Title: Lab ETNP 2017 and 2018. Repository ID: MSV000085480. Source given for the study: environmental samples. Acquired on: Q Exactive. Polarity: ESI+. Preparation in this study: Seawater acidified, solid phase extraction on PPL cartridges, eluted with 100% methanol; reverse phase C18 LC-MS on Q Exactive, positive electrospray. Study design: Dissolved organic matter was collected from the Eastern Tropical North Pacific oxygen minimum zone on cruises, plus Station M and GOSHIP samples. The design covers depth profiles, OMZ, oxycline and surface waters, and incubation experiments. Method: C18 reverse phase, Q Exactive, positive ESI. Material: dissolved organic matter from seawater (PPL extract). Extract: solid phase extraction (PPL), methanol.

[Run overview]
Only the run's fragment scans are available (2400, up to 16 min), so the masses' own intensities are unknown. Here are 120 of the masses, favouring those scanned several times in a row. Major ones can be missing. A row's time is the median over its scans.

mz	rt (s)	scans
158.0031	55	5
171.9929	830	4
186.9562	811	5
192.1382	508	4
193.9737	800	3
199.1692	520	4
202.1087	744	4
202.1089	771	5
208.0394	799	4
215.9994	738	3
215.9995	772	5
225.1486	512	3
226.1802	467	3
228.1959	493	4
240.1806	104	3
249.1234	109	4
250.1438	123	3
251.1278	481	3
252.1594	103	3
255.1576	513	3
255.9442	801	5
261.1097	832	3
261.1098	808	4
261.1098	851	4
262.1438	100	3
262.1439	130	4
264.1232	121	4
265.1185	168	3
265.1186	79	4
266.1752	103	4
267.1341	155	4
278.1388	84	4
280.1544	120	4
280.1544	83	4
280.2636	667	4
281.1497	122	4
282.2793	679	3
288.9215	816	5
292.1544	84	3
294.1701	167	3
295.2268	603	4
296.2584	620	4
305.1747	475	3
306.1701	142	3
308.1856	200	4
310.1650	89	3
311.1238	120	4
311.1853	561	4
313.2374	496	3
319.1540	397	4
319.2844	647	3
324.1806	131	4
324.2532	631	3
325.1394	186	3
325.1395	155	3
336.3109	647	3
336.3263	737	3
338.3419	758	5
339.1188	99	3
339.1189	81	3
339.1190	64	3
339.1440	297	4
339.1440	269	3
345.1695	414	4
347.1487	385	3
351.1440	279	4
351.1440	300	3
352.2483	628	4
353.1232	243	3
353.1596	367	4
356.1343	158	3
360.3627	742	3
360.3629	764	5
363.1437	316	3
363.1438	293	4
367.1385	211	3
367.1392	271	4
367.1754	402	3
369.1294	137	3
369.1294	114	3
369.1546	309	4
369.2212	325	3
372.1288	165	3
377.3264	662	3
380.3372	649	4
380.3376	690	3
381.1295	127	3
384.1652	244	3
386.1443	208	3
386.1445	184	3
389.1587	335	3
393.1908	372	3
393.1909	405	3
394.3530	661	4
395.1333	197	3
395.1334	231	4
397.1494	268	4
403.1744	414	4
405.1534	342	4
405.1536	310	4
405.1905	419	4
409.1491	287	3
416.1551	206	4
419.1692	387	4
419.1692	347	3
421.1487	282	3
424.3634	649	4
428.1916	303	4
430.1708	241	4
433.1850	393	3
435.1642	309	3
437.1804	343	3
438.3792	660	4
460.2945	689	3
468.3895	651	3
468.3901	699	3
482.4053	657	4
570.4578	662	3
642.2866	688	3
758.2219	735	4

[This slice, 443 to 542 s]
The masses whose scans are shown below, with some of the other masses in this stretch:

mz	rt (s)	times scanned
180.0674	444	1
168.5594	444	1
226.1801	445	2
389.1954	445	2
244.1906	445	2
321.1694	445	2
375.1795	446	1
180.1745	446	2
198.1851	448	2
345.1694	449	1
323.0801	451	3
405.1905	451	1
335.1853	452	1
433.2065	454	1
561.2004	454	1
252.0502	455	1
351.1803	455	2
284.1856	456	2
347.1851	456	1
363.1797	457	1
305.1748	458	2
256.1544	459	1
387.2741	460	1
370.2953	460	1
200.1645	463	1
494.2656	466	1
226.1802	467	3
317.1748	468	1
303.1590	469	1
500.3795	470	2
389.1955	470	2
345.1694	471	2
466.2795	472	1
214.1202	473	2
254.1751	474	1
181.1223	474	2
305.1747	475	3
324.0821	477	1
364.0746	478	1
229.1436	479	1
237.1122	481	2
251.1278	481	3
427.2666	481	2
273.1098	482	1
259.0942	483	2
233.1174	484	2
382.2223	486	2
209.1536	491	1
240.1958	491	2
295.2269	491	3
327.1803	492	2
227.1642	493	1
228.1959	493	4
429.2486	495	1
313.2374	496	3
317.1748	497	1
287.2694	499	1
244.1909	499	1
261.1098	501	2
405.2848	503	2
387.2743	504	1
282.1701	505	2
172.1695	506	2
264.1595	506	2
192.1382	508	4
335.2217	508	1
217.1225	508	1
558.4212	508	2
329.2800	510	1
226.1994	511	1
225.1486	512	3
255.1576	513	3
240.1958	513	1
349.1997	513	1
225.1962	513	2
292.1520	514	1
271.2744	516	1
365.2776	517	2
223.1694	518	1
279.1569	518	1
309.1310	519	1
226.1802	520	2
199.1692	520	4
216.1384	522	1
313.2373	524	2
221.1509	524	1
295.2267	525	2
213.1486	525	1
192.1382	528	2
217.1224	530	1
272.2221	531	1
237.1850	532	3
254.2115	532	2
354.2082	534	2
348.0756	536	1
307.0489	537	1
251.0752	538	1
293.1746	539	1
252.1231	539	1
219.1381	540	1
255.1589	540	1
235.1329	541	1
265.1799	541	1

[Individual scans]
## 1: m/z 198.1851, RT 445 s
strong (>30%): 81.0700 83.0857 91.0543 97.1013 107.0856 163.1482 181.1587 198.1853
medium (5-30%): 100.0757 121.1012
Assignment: Level 3: related to the [M+H-H2O]+ ion of 3-hydroxylauric acid, CCCCCCCCCC(O)CC(=O)O, with +HN -O (-0.9840 Da). Ion formula C12H24NO+. Reads as O replaced by NH (such as acid to amide). The scaffold is a hypothesis.
Peak assignments: m/z 198.1853 C12H24NO+ (precursor); m/z 181.1587 C12H21O+ (NH3 lost); m/z 163.1482 C12H19+ (H2O + NH3 lost); m/z 121.1012 C9H13+; m/z 107.0856 C8H11+; m/z 100.0757 C5H10NO+ (C7H14 lost); m/z 97.1013 C7H13+ (C5H11NO lost); m/z 83.0857 C6H11+ (C6H13NO lost); m/z 81.0700 C6H9+ (C6H15NO lost)

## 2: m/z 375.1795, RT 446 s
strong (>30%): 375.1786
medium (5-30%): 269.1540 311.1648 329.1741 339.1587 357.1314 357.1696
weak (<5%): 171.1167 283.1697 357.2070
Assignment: Ion formula C21H27O6+; adduct and structure open. Estimated probability 1.00.
Peak assignments: m/z 375.1786 C21H27O6+ (precursor); m/z 357.1696 C21H25O5+ (H2O lost); m/z 339.1587 C21H23O4+ (2 H2O lost); m/z 329.1741 C20H25O4+ (CH2O2 lost); m/z 311.1648 C20H23O3+ (CH2O2 + H2O lost); m/z 283.1697 C19H23O2+ (C2H4O4 lost); m/z 269.1540 C18H21O2+ (C3H6O4 lost); m/z 171.1167 C13H15+

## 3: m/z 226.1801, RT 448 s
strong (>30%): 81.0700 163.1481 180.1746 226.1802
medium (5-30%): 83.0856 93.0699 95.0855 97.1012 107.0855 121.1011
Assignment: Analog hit: Brassylic acid | O=C(O)CCCCCCCCCCCC(=O)O | [M+H-H2O]+ | delta -0.9840 | +HN -O. That gives C13H24NO2+. Probably O replaced by NH (such as acid to amide); the site is not known. The scaffold is a hypothesis.
Peak assignments: m/z 226.1802 C13H24NO2+ (precursor); m/z 180.1746 C12H22N+ (CH2O2 lost); m/z 163.1481 C12H19+ (CH5NO2 lost); m/z 121.1011 C9H13+ (C4H11NO2 lost); m/z 107.0855 C8H11+ (C5H13NO2 lost); m/z 97.1012 C7H13+ (C6H11NO2 lost); m/z 95.0855 C7H11+ (C6H13NO2 lost); m/z 93.0699 C7H9+ (C6H15NO2 lost); m/z 83.0856 C6H11+ (C7H13NO2 lost); m/z 81.0700 C6H9+ (C7H15NO2 lost)

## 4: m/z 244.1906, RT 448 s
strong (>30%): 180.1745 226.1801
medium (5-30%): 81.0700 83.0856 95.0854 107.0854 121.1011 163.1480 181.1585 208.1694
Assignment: Likely formula C13H25NO3 ([M+H]+, ion C13H26NO3+). Estimated probability 0.99.
Peak assignments: m/z 226.1801 C13H24NO2+ (H2O lost); m/z 208.1694 C13H22NO+ (2 H2O lost); m/z 181.1585 C12H21O+ (CH5NO2 lost); m/z 180.1745 C12H22N+ (CH2O2 + H2O lost); m/z 163.1480 C12H19+; m/z 121.1011 C9H13+; m/z 107.0854 C8H11+; m/z 95.0854 C7H11+ (C6H15NO3 lost); m/z 83.0856 C6H11+ (C7H15NO3 lost); m/z 81.0700 C6H9+ (C7H17NO3 lost)
Chance of each structure for C13H25NO3 [M+H]+: 13-amino-13-oxotridecanoic acid, NC(=O)CCCCCCCCCCCC(=O)O (in silico) (21%); not listed (79%)

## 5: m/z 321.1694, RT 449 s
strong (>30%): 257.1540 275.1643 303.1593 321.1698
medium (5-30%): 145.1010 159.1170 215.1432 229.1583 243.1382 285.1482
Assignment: Likely formula C18H24O5 ([M+H]+, ion C18H25O5+). Estimated probability 0.90.
Peak assignments: m/z 321.1698 C18H25O5+ (precursor); m/z 303.1593 C18H23O4+ (H2O lost); m/z 285.1482 C18H21O3+ (2 H2O lost); m/z 275.1643 C17H23O3+ (CH2O2 lost); m/z 257.1540 C17H21O2+ (CH2O2 + H2O lost); m/z 243.1382 C16H19O2+ (C2H6O3 lost); m/z 229.1583 C16H21O+ (C2H4O4 lost); m/z 215.1432 C15H19O+ (C3H6O4 lost); m/z 159.1170 C12H15+ (C6H10O5 lost); m/z 145.1010 C11H13+ (C7H12O5 lost)

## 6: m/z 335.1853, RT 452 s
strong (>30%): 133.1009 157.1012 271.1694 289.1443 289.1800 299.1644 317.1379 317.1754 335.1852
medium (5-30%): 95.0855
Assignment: Ion formula C19H27O5+; adduct and structure open. Estimated probability 1.00.
Peak assignments: m/z 335.1852 C19H27O5+ (precursor); m/z 317.1754 C19H25O4+ (H2O lost); m/z 299.1644 C19H23O3+ (2 H2O lost); m/z 289.1800 C18H25O3+ (CH2O2 lost); m/z 289.1443 C17H21O4+ (C2H6O lost); m/z 271.1694 C18H23O2+ (CH2O2 + H2O lost); m/z 157.1012 C12H13+ (C7H14O5 lost); m/z 133.1009 C10H13+; m/z 95.0855 C7H11+

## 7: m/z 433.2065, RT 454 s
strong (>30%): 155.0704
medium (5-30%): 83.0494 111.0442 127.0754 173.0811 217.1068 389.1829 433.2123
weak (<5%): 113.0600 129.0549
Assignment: [M+H]+ of C20H32O10; best candidate, uncertain: 1,4,7,14,17,20-hexaoxacyclohexacosane-8,13,21,26-tetrone, O=C1CCCCC(=O)OCCOCCOC(=O)CCCCC(=O)OCCOCCO1. Estimated probability 0.64.
Peak assignments: m/z 217.1068 C10H17O5+; m/z 173.0811 C8H13O4+; m/z 155.0704 C8H11O3+; m/z 129.0549 C6H9O3+; m/z 127.0754 C7H11O2+; m/z 111.0442 C6H7O2+; m/z 83.0494 C5H7O+
Chance of each structure for C20H32O10 [M+H]+: 1,4,7,14,17,20-hexaoxacyclohexacosane-8,13,21,26-tetrone, O=C1CCCCC(=O)OCCOCCOC(=O)CCCCC(=O)OCCOCCO1 (64%); not listed (36%)

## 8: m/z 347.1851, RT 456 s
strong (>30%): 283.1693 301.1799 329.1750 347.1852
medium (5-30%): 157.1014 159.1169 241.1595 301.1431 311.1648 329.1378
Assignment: Ion formula C20H27O5+; adduct and structure open. Estimated probability 1.00.
Peak assignments: m/z 347.1852 C20H27O5+ (precursor); m/z 329.1750 C20H25O4+ (H2O lost); m/z 311.1648 C20H23O3+ (2 H2O lost); m/z 301.1799 C19H25O3+ (CH2O2 lost); m/z 301.1431 C18H21O4+ (C2H6O lost); m/z 283.1693 C19H23O2+ (CH2O2 + H2O lost); m/z 241.1595 C17H21O+ (C3H6O4 lost); m/z 159.1169 C12H15+ (C8H12O5 lost); m/z 157.1014 C12H13+ (C8H14O5 lost)

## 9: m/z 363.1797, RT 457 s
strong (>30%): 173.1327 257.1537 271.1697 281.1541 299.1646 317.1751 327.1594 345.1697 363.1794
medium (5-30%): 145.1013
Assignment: Likely formula C20H26O6 ([M+H]+, ion C20H27O6+). Estimated probability 0.91.
Peak assignments: m/z 363.1794 C20H27O6+ (precursor); m/z 345.1697 C20H25O5+ (H2O lost); m/z 327.1594 C20H23O4+ (2 H2O lost); m/z 317.1751 C19H25O4+ (CH2O2 lost); m/z 299.1646 C19H23O3+ (CH2O2 + H2O lost); m/z 281.1541 C19H21O2+; m/z 271.1697 C18H23O2+ (C2H4O4 lost); m/z 257.1537 C17H21O2+ (C3H6O4 lost); m/z 173.1327 C13H17+ (C7H10O6 lost); m/z 145.1013 C11H13+

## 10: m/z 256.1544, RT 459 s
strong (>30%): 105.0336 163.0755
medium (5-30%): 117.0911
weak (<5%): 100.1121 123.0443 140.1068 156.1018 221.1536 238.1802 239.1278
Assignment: Ion formula C13H22NO4+; adduct and structure open. Estimated probability 1.00.
Peak assignments: m/z 163.0755 C10H11O2+; m/z 117.0911 C6H13O2+ (C7H9NO2 lost); m/z 105.0336 C7H5O+

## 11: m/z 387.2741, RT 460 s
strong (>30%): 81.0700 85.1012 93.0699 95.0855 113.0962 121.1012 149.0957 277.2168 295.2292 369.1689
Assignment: Ion formula C21H39O6+; adduct and structure open. Estimated probability 0.97.
Peak assignments: m/z 277.2168 C18H29O2+; m/z 149.0957 C10H13O+; m/z 121.1012 C9H13+; m/z 113.0962 C7H13O+; m/z 95.0855 C7H11+; m/z 93.0699 C7H9+; m/z 85.1012 C6H13+; m/z 81.0700 C6H9+

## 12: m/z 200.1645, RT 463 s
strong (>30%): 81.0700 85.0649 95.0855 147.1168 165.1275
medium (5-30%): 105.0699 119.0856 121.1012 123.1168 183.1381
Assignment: Ion formula C11H22NO2+; adduct and structure open. Estimated probability 0.96.
Peak assignments: m/z 183.1381 C11H19O2+ (NH3 lost); m/z 165.1275 C11H17O+ (H2O + NH3 lost); m/z 147.1168 C11H15+ (2 H2O + NH3 lost); m/z 123.1168 C9H15+ (C2H7NO2 lost); m/z 121.1012 C9H13+; m/z 119.0856 C9H11+; m/z 105.0699 C8H9+; m/z 95.0855 C7H11+ (C4H11NO2 lost); m/z 85.0649 C5H9O+ (C6H13NO lost); m/z 81.0700 C6H9+ (C5H13NO2 lost)

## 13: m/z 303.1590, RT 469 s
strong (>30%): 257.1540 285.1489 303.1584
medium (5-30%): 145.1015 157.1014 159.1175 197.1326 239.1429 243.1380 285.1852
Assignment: Ion formula C18H23O4+; adduct and structure open. Estimated probability 1.00.
Peak assignments: m/z 303.1584 C18H23O4+ (precursor); m/z 285.1489 C18H21O3+ (H2O lost); m/z 257.1540 C17H21O2+ (CH2O2 lost); m/z 243.1380 C16H19O2+ (C2H4O2 lost); m/z 239.1429 C17H19O+ (CH2O2 + H2O lost); m/z 197.1326 C15H17+ (C3H6O4 lost); m/z 159.1175 C12H15+ (C6H8O4 lost); m/z 157.1014 C12H13+ (C6H10O4 lost); m/z 145.1015 C11H13+ (C7H10O4 lost)

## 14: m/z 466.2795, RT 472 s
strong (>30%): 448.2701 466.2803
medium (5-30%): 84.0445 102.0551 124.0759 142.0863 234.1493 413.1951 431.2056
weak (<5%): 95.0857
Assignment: Ion formula C25H40NO7+; adduct and structure open. Estimated probability 1.00.
Peak assignments: m/z 466.2803 C25H40NO7+ (precursor); m/z 448.2701 C25H38NO6+ (H2O lost); m/z 234.1493 C14H20NO2+; m/z 142.0863 C7H12NO2+; m/z 124.0759 C7H10NO+; m/z 102.0551 C4H8NO2+; m/z 95.0857 C7H11+; m/z 84.0445 C4H6NO+

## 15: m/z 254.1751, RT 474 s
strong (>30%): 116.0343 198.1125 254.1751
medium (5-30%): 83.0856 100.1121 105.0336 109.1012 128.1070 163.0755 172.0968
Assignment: Ion formula C14H24NO3+; adduct and structure open. Estimated probability 0.99.
Peak assignments: m/z 254.1751 C14H24NO3+ (precursor); m/z 198.1125 C10H16NO3+ (C4H8 lost); m/z 172.0968 C8H14NO3+ (C6H10 lost); m/z 128.1070 C7H14NO+ (C7H10O2 lost); m/z 116.0343 C4H6NO3+ (C10H18 lost); m/z 109.1012 C8H13+ (C6H11NO3 lost); m/z 105.0336 C7H5O+; m/z 100.1121 C6H14N+ (C8H10O3 lost); m/z 83.0856 C6H11+ (C8H13NO3 lost)

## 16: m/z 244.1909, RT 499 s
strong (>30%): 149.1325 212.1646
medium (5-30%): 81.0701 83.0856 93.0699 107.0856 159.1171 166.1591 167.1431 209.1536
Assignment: Ion formula C13H26NO3+; adduct and structure open. Estimated probability 1.00. Likely class: Fatty Acyls.
Peak assignments: m/z 212.1646 C12H22NO2+ (CH4O lost); m/z 209.1536 C13H21O2+ (H2O + NH3 lost); m/z 167.1431 C11H19O+ (C2H7NO2 lost); m/z 166.1591 C11H20N+ (C2H6O3 lost); m/z 159.1171 C12H15+; m/z 149.1325 C11H17+; m/z 107.0856 C8H11+; m/z 93.0699 C7H9+; m/z 83.0856 C6H11+ (C7H15NO3 lost); m/z 81.0701 C6H9+ (C7H17NO3 lost)

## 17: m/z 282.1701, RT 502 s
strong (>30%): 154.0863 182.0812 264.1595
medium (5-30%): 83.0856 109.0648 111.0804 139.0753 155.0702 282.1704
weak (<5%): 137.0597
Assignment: Likely formula C15H23NO4 ([M+H]+, ion C15H24NO4+). Estimated probability 0.93.
Peak assignments: m/z 282.1704 C15H24NO4+ (precursor); m/z 264.1595 C15H22NO3+ (H2O lost); m/z 182.0812 C9H12NO3+ (C6H12O lost); m/z 155.0702 C8H11O3+ (C7H13NO lost); m/z 154.0863 C8H12NO2+ (C7H12O2 lost); m/z 139.0753 C8H11O2+ (C7H13NO2 lost); m/z 137.0597 C8H9O2+ (C7H15NO2 lost); m/z 111.0804 C7H11O+ (C8H13NO3 lost); m/z 109.0648 C7H9O+ (C8H15NO3 lost); m/z 83.0856 C6H11+ (C9H13NO4 lost)

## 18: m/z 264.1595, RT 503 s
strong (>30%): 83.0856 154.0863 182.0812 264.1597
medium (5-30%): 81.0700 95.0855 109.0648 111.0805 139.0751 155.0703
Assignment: Comes out with scan 17, and the two masses fit one molecule, C15H23NO4, as [M+H]+ there and [M+H-H2O]+ here. So this ion is probably C15H22NO3+.
Peak assignments: m/z 264.1597 C15H22NO3+ (precursor); m/z 182.0812 C9H12NO3+ (C6H10 lost); m/z 155.0703 C8H11O3+ (C7H11N lost); m/z 154.0863 C8H12NO2+ (C7H10O lost); m/z 139.0751 C8H11O2+ (C7H11NO lost); m/z 111.0805 C7H11O+ (C8H11NO2 lost); m/z 109.0648 C7H9O+ (C8H13NO2 lost); m/z 95.0855 C7H11+ (C8H11NO3 lost); m/z 83.0856 C6H11+ (C9H11NO3 lost); m/z 81.0700 C6H9+ (C9H13NO3 lost)

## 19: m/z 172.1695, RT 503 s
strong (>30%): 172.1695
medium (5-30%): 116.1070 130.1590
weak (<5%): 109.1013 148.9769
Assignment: Likely formula C10H21NO ([M+H]+, ion C10H22NO+). Estimated probability 0.98. Likely class: Carboxylic acids and derivatives.
Peak assignments: m/z 172.1695 C10H22NO+ (precursor); m/z 130.1590 C8H20N+ (C2H2O lost); m/z 116.1070 C6H14NO+ (C4H8 lost)
Chance of each structure for C10H21NO [M+H]+: N,N-Dibutylacetamide, CCCCN(CCCC)C(C)=O (17%); not listed (83%)

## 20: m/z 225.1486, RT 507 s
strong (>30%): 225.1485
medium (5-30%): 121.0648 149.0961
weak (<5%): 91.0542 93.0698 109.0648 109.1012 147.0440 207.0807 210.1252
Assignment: Ion formula C13H21O3+; adduct and structure open. Estimated probability 1.00.
Peak assignments: m/z 225.1485 C13H21O3+ (precursor); m/z 210.1252 C12H18O3+•; m/z 149.0961 C10H13O+ (C3H8O2 lost); m/z 121.0648 C8H9O+ (C5H12O2 lost); m/z 109.1012 C8H13+ (C5H8O3 lost); m/z 109.0648 C7H9O+ (C6H12O2 lost); m/z 93.0698 C7H9+ (C6H12O3 lost); m/z 91.0542 C7H7+ (C6H14O3 lost)

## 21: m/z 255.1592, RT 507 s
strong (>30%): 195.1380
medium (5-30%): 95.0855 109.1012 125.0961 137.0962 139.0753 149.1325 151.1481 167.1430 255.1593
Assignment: Ion formula C14H23O4+; adduct and structure open. Estimated probability 0.99.
Peak assignments: m/z 255.1593 C14H23O4+ (precursor); m/z 195.1380 C12H19O2+ (C2H4O2 lost); m/z 167.1430 C11H19O+ (C3H4O3 lost); m/z 151.1481 C11H19+ (C3H4O4 lost); m/z 149.1325 C11H17+ (C3H6O4 lost); m/z 139.0753 C8H11O2+ (C6H12O2 lost); m/z 137.0962 C9H13O+ (C5H10O3 lost); m/z 125.0961 C8H13O+ (C6H10O3 lost); m/z 109.1012 C8H13+ (C6H10O4 lost); m/z 95.0855 C7H11+ (C7H12O4 lost)

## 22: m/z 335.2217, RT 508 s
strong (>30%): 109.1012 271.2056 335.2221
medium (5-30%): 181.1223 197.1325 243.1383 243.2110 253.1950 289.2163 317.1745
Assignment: Likely formula C20H30O4 ([M+H]+, ion C20H31O4+). Estimated probability 0.81.
Peak assignments: m/z 335.2221 C20H31O4+ (precursor); m/z 289.2163 C19H29O2+ (CH2O2 lost); m/z 271.2056 C19H27O+ (CH2O2 + H2O lost); m/z 253.1950 C19H25+; m/z 243.2110 C18H27+ (C2H4O4 lost); m/z 181.1223 C11H17O2+ (C9H14O2 lost); m/z 109.1012 C8H13+
Chance of each structure for C20H30O4 [M+H]+: C=CC1(C)CC(O)C2(CCC3C(C)(C(=O)O)CCCC3(C)C2=O)C1 (7%); CC(C)C1(O)C=C2C(=O)CC3C(C)(C(=O)O)CCCC3(C)C2CC1 (3%); not listed (90%)

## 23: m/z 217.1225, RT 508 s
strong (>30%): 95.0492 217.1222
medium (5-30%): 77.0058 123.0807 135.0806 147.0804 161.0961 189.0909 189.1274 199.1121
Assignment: Ion formula C14H17O2+; adduct and structure open. Estimated probability 1.00.
Peak assignments: m/z 217.1222 C14H17O2+ (precursor); m/z 199.1121 C14H15O+ (H2O lost); m/z 189.1274 C13H17O+ (CO lost); m/z 189.0909 C12H13O2+ (C2H4 lost); m/z 161.0961 C11H13O+ (C3H4O lost); m/z 147.0804 C10H11O+ (C4H6O lost); m/z 135.0806 C9H11O+ (C5H6O lost); m/z 123.0807 C8H11O+ (C6H6O lost); m/z 95.0492 C6H7O+ (C8H10O lost)

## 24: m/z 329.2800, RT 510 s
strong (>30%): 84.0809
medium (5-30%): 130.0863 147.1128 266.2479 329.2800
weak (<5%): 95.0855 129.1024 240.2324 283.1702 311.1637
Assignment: Level 2: Lauroyl Lysine | C18H36N2O3 | [M+H]+ | CCCCCCCCCCCC(=O)NCCCCC(N)C(=O)O Branching and double-bond position are not determined by this spectrum. Class: Carboxylic acids and derivatives.
Peak assignments: m/z 329.2800 C18H37N2O3+ (precursor); m/z 266.2479 C17H32NO+ (CH5NO2 lost); m/z 147.1128 C6H15N2O2+ (C12H22O lost); m/z 130.0863 C6H12NO2+ (C12H25NO lost); m/z 129.1024 C6H13N2O+; m/z 84.0809 C5H10N+

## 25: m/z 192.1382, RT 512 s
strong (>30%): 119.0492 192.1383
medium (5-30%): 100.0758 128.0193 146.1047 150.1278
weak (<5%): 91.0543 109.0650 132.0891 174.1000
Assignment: Likely formula C12H17NO ([M+H]+, ion C12H18NO+). Estimated probability 0.99.
Peak assignments: m/z 192.1383 C12H18NO+ (precursor); m/z 150.1278 C10H16N+ (C2H2O lost); m/z 119.0492 C8H7O+ (C4H11N lost); m/z 100.0758 C5H10NO+ (C7H8 lost)
Chance of each structure for C12H17NO [M+H]+: DEET, CCN(CC)C(=O)c1cccc(C)c1 (29%); N,N-diethyl-4-methylbenzamide, CCN(CC)C(=O)c1ccc(C)cc1 (5%); 4-methyl-N-(2-methylpropyl)benzamide, Cc1ccc(C(=O)NCC(C)C)cc1 (4%); not listed (62%)

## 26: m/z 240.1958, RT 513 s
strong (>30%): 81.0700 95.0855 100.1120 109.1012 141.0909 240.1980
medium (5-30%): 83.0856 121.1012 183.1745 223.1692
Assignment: Ion formula C14H26NO2+; adduct and structure open. Estimated probability 0.99.
Peak assignments: m/z 240.1980 C14H26NO2+ (precursor); m/z 223.1692 C14H23O2+ (NH3 lost); m/z 183.1745 C12H23O+ (C2H3NO lost); m/z 141.0909 C8H13O2+ (C6H13N lost); m/z 121.1012 C9H13+ (C5H13NO2 lost); m/z 109.1012 C8H13+ (C6H13NO2 lost); m/z 95.0855 C7H11+ (C7H15NO2 lost); m/z 83.0856 C6H11+ (C8H15NO2 lost); m/z 81.0700 C6H9+ (C8H17NO2 lost)

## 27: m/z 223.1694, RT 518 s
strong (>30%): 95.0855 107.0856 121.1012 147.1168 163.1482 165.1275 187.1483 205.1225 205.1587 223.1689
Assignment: Ion formula C14H23O2+; adduct and structure open. Estimated probability 1.00.
Peak assignments: m/z 223.1689 C14H23O2+ (precursor); m/z 205.1587 C14H21O+ (H2O lost); m/z 187.1483 C14H19+ (2 H2O lost); m/z 165.1275 C11H17O+ (C3H6O lost); m/z 163.1482 C12H19+ (C2H4O2 lost); m/z 147.1168 C11H15+ (C3H8O2 lost); m/z 121.1012 C9H13+ (C5H10O2 lost); m/z 107.0856 C8H11+ (C6H12O2 lost); m/z 95.0855 C7H11+ (C7H12O2 lost)

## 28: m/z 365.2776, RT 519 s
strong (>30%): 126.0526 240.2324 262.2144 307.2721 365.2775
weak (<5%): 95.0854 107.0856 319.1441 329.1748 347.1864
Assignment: [M+Na]+ of C19H38N2O3: Lauramidopropyl betaine, CCCCCCCCCCCC(=O)NCCC[N+](C)(C)CC(=O)[O-], or an isomer much like it. Estimated probability 0.92. Likely class: Carboxylic acids and derivatives.
Peak assignments: m/z 365.2775 C19H38N2NaO3+ (precursor); m/z 307.2721 C17H36N2NaO+ (C2H2O2 lost); m/z 262.2144 C15H29NNaO+ (C4H9NO2 lost); m/z 240.2324 C15H30NO+ (C4H8NNaO2 lost); m/z 126.0526 C4H9NNaO2+

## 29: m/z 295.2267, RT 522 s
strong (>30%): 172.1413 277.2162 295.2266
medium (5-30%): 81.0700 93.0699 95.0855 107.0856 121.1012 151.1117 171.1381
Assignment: Ion formula C18H31O3+; adduct and structure open. Estimated probability 1.00.
Peak assignments: m/z 295.2266 C18H31O3+ (precursor); m/z 277.2162 C18H29O2+ (H2O lost); m/z 171.1381 C10H19O2+ (C8H12O lost); m/z 151.1117 C10H15O+ (C8H16O2 lost); m/z 121.1012 C9H13+ (C9H18O3 lost); m/z 107.0856 C8H11+ (C10H20O3 lost); m/z 95.0855 C7H11+; m/z 93.0699 C7H9+; m/z 81.0700 C6H9+

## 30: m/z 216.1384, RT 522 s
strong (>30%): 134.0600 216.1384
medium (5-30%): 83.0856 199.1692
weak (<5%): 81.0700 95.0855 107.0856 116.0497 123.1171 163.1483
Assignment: Likely formula C14H17NO ([M+H]+, ion C14H18NO+). Estimated probability 0.87.
Peak assignments: m/z 216.1384 C14H18NO+ (precursor); m/z 134.0600 C8H8NO+ (C6H10 lost); m/z 83.0856 C6H11+ (C8H7NO lost)
Chance of each structure for C14H17NO [M+H]+: 2-cyclohexyl-3H-isoindol-1-one, O=C1c2ccccc2CN1C1CCCCC1 (49%); not listed (51%)

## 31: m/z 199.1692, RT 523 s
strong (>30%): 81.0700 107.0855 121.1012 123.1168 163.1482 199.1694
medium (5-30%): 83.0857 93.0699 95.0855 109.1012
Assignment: Ion formula C12H23O2+; adduct and structure open. Estimated probability 1.00.
Peak assignments: m/z 199.1694 C12H23O2+ (precursor); m/z 163.1482 C12H19+ (2 H2O lost); m/z 123.1168 C9H15+ (C3H8O2 lost); m/z 121.1012 C9H13+; m/z 109.1012 C8H13+ (C4H10O2 lost); m/z 107.0855 C8H11+; m/z 95.0855 C7H11+ (C5H12O2 lost); m/z 93.0699 C7H9+; m/z 83.0857 C6H11+ (C6H12O2 lost); m/z 81.0700 C6H9+ (C6H14O2 lost)

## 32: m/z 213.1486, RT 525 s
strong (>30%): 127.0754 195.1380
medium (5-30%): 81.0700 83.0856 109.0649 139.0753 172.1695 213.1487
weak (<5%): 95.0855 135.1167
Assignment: Ion formula C12H21O3+; adduct and structure open. Estimated probability 1.00.
Peak assignments: m/z 213.1487 C12H21O3+ (precursor); m/z 195.1380 C12H19O2+ (H2O lost); m/z 139.0753 C8H11O2+ (C4H10O lost); m/z 135.1167 C10H15+ (C2H6O3 lost); m/z 127.0754 C7H11O2+ (C5H10O lost); m/z 109.0649 C7H9O+ (C5H12O2 lost); m/z 95.0855 C7H11+ (C5H10O3 lost); m/z 83.0856 C6H11+ (C6H10O3 lost); m/z 81.0700 C6H9+ (C6H12O3 lost)

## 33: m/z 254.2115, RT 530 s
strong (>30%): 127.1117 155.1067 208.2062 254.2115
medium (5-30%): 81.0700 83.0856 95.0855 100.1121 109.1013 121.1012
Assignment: Ion formula C15H28NO2+; adduct and structure open. Estimated probability 0.99.
Peak assignments: m/z 254.2115 C15H28NO2+ (precursor); m/z 208.2062 C14H26N+ (CH2O2 lost); m/z 155.1067 C9H15O2+ (C6H13N lost); m/z 127.1117 C8H15O+ (C7H13NO lost); m/z 121.1012 C9H13+ (C6H15NO2 lost); m/z 109.1013 C8H13+ (C7H15NO2 lost); m/z 100.1121 C6H14N+ (C9H14O2 lost); m/z 95.0855 C7H11+ (C8H17NO2 lost); m/z 83.0856 C6H11+ (C9H17NO2 lost); m/z 81.0700 C6H9+ (C9H19NO2 lost)

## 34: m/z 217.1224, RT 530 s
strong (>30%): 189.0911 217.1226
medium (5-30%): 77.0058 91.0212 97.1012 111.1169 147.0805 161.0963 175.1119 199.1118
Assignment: Ion formula C14H17O2+; adduct and structure open. Estimated probability 0.98.
Peak assignments: m/z 217.1226 C14H17O2+ (precursor); m/z 199.1118 C14H15O+ (H2O lost); m/z 189.0911 C12H13O2+ (C2H4 lost); m/z 175.1119 C12H15O+ (C2H2O lost); m/z 161.0963 C11H13O+ (C3H4O lost); m/z 147.0805 C10H11O+ (C4H6O lost); m/z 97.1012 C7H13+ (C7H4O2 lost)

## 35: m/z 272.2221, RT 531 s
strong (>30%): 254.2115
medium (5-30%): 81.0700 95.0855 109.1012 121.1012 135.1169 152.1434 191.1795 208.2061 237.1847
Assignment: Likely formula C15H29NO3 ([M+H]+, ion C15H30NO3+). Estimated probability 0.98.
Peak assignments: m/z 254.2115 C15H28NO2+ (H2O lost); m/z 237.1847 C15H25O2+ (H2O + NH3 lost); m/z 208.2061 C14H26N+ (CH2O2 + H2O lost); m/z 191.1795 C14H23+; m/z 152.1434 C10H18N+ (C5H12O3 lost); m/z 135.1169 C10H15+; m/z 121.1012 C9H13+; m/z 109.1012 C8H13+ (C7H17NO3 lost); m/z 95.0855 C7H11+ (C8H19NO3 lost); m/z 81.0700 C6H9+ (C9H21NO3 lost)
Chance of each structure for C15H29NO3 [M+H]+: 15-amino-15-oxopentadecanoic acid, NC(=O)CCCCCCCCCCCCCC(=O)O (in silico) (16%); not listed (84%)

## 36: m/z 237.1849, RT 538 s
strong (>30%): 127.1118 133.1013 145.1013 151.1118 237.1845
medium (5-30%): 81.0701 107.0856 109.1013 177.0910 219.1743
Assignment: Ion formula C15H25O2+; adduct and structure open. Estimated probability 1.00.
Peak assignments: m/z 237.1845 C15H25O2+ (precursor); m/z 219.1743 C15H23O+ (H2O lost); m/z 151.1118 C10H15O+ (C5H10O lost); m/z 133.1013 C10H13+ (C5H12O2 lost); m/z 127.1118 C8H15O+ (C7H10O lost); m/z 109.1013 C8H13+ (C7H12O2 lost); m/z 107.0856 C8H11+ (C7H14O2 lost); m/z 81.0701 C6H9+ (C9H16O2 lost)

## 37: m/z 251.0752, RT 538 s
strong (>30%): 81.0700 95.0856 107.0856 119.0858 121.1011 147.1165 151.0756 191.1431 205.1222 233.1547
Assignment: By mass alone: 151.0756 C9H11O2+, 147.1165 C11H15+, 121.1011 C9H13+, 119.0858 C9H11+, 107.0856 C8H11+, 95.0856 C7H11+, 81.0700 C6H9+. Formula: undetermined. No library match.

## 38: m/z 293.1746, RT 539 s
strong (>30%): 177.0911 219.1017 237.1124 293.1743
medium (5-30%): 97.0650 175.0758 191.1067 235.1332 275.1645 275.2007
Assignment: Ion formula C17H25O4+; adduct and structure open. Estimated probability 1.00.
Peak assignments: m/z 293.1743 C17H25O4+ (precursor); m/z 275.1645 C17H23O3+ (H2O lost); m/z 237.1124 C13H17O4+ (C4H8 lost); m/z 235.1332 C14H19O3+ (C3H6O lost); m/z 219.1017 C13H15O3+ (C4H10O lost); m/z 191.1067 C12H15O2+ (C5H10O2 lost); m/z 177.0911 C11H13O2+ (C6H12O2 lost); m/z 175.0758 C11H11O2+ (C6H14O2 lost); m/z 97.0650 C6H9O+ (C11H16O3 lost)

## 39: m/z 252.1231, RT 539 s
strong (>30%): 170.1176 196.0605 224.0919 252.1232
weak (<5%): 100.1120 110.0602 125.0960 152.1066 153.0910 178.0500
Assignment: Ion formula C13H18NO4+; adduct and structure open. Estimated probability 1.00.
Peak assignments: m/z 252.1232 C13H18NO4+ (precursor); m/z 224.0919 C11H14NO4+ (C2H4 lost); m/z 196.0605 C9H10NO4+ (C4H8 lost); m/z 178.0500 C9H8NO3+ (C4H10O lost); m/z 170.1176 C9H16NO2+ (C4H2O2 lost); m/z 100.1120 C6H14N+ (C7H4O4 lost)

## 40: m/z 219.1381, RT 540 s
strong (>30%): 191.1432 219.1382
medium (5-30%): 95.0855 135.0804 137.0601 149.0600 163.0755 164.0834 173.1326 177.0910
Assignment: Ion formula C14H19O2+; adduct and structure open. Estimated probability 0.99.
Peak assignments: m/z 219.1382 C14H19O2+ (precursor); m/z 191.1432 C13H19O+ (CO lost); m/z 177.0910 C11H13O2+ (C3H6 lost); m/z 173.1326 C13H17+ (CH2O2 lost); m/z 164.0834 C10H12O2+•; m/z 163.0755 C10H11O2+ (C4H8 lost); m/z 149.0600 C9H9O2+ (C5H10 lost); m/z 137.0601 C8H9O2+ (C6H10 lost); m/z 135.0804 C9H11O+ (C5H8O lost); m/z 95.0855 C7H11+ (C7H8O2 lost)

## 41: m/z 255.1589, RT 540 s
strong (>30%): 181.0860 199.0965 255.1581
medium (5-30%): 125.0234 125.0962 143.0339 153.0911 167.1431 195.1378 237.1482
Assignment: Ion formula C14H23O4+; adduct and structure open. Estimated probability 0.99.
Peak assignments: m/z 255.1581 C14H23O4+ (precursor); m/z 237.1482 C14H21O3+ (H2O lost); m/z 199.0965 C10H15O4+ (C4H8 lost); m/z 195.1378 C12H19O2+ (C2H4O2 lost); m/z 181.0860 C10H13O3+ (C4H10O lost); m/z 167.1431 C11H19O+ (C3H4O3 lost); m/z 153.0911 C9H13O2+ (C5H10O2 lost); m/z 143.0339 C6H7O4+ (C8H16 lost); m/z 125.0962 C8H13O+ (C6H10O3 lost); m/z 125.0234 C6H5O3+ (C8H18O lost)

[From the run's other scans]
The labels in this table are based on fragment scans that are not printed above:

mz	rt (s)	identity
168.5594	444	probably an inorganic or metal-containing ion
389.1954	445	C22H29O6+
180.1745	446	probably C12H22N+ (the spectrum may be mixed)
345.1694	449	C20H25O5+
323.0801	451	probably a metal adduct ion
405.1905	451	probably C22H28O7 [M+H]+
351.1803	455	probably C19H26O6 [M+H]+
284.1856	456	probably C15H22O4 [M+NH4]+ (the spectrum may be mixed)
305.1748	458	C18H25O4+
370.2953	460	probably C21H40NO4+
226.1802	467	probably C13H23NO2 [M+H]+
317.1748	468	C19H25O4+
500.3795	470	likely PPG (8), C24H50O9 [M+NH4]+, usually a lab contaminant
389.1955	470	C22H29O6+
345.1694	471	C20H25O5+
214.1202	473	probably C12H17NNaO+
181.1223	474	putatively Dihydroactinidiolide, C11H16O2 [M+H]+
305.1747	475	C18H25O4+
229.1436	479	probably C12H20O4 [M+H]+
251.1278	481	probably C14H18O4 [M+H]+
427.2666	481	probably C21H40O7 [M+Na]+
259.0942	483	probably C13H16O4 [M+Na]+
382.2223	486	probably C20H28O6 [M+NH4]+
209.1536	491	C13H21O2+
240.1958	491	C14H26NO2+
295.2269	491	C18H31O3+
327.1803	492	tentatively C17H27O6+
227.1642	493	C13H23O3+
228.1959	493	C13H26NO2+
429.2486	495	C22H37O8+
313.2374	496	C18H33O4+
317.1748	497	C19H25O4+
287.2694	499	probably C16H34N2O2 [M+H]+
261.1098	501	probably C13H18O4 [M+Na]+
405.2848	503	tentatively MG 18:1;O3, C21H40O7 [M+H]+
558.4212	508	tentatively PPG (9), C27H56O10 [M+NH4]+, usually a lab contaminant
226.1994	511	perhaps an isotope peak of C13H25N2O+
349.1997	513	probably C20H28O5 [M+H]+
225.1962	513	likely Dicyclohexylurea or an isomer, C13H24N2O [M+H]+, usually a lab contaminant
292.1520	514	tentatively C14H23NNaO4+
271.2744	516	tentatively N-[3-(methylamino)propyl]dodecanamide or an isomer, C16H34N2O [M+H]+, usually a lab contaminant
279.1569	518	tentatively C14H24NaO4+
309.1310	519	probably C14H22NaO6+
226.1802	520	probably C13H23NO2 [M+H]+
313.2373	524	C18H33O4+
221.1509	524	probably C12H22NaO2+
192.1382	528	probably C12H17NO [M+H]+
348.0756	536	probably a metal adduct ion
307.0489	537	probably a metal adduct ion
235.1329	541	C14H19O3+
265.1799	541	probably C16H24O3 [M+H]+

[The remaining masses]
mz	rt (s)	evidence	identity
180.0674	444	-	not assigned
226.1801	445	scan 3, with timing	probably [M+H-H2O]+ of the molecule that gives 244.1906 (C13H25NO3)
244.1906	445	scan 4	probably C13H25NO3 [M+H]+
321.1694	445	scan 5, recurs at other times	probably C18H24O5 [M+H]+ (perhaps background, or a peak's tail)
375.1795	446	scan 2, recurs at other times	C21H27O6+ (perhaps background, or a peak's tail)
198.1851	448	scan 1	C12H24NO+
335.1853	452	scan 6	C19H27O5+
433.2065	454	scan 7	tentatively 1,4,7,14,17,20-hexaoxacyclohexacosane-8,13,21,26-tetrone, C20H32O10 [M+H]+, usually a lab contaminant
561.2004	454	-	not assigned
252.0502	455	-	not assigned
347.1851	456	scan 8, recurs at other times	C20H27O5+ (perhaps background, or a peak's tail)
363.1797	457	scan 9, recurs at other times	probably C20H26O6 [M+H]+ (perhaps background, or a peak's tail)
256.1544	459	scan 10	C13H22NO4+
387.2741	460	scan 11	C21H39O6+
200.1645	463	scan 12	C11H22NO2+
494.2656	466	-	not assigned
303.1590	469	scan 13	C18H23O4+
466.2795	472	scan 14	C25H40NO7+
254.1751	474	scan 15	C14H24NO3+
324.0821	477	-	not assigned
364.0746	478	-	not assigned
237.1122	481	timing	probably [M+H]+ of the molecule that gives 259.0942 (C13H16O4)
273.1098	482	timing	probably [M+Na]+ of the molecule that gives 251.1278 (C14H18O4)
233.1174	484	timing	probably [M+H-H2O]+ of the molecule that gives 251.1278 (C14H18O4)
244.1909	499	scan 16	C13H26NO3+
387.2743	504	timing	probably [M+H-H2O]+ of the molecule that gives 405.2848 (tentatively MG 18:1;O3)
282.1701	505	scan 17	probably C15H23NO4 [M+H]+
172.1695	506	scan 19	probably C10H21NO [M+H]+
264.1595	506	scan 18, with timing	probably [M+H-H2O]+ of the molecule that gives 282.1701 (C15H23NO4)
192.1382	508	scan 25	probably C12H17NO [M+H]+
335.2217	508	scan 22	probably C20H30O4 [M+H]+
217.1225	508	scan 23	C14H17O2+
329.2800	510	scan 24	putatively Lauroyl Lysine or an isomer, C18H36N2O3 [M+H]+
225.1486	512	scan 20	C13H21O3+
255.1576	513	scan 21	C14H23O4+
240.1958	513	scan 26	C14H26NO2+
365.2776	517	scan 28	Lauramidopropyl betaine or an isomer, C19H38N2O3 [M+Na]+, usually a lab contaminant
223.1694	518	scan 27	C14H23O2+
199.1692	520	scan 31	C12H23O2+
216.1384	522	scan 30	probably C14H17NO [M+H]+
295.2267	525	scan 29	C18H31O3+
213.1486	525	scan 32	C12H21O3+
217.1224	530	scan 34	C14H17O2+
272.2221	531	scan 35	probably C15H29NO3 [M+H]+
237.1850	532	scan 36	C15H25O2+
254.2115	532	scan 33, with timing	probably [M+H-H2O]+ of the molecule that gives 272.2221 (C15H29NO3)
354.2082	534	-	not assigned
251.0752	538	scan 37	not assigned
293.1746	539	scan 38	C17H25O4+
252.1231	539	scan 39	C13H18NO4+
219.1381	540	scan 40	C14H19O2+
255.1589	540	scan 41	C14H23O4+

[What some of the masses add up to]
- At 445 s, 2 masses probably come from one molecule, C13H25NO3: 244.1906 [M+H]+ and 226.1801 [M+H-H2O]+.
- At 481 s, 3 masses probably come from one molecule, C14H18O4: 251.1278 [M+H]+, 273.1098 [M+Na]+ and 233.1174 [M+H-H2O]+.
- At 483 s, 2 masses probably come from one molecule, C13H16O4: 259.0942 [M+Na]+ and 237.1122 [M+H]+.
- At 503 s, 2 masses probably come from one molecule, tentatively MG 18:1;O3 (C21H40O7): 405.2848 [M+H]+ and 387.2743 [M+H-H2O]+.
- At 505 s, 2 masses probably come from one molecule, C15H23NO4: 282.1701 [M+H]+ and 264.1595 [M+H-H2O]+.
- At 531 s, 2 masses probably come from one molecule, C15H29NO3: 272.2221 [M+H]+ and 254.2115 [M+H-H2O]+.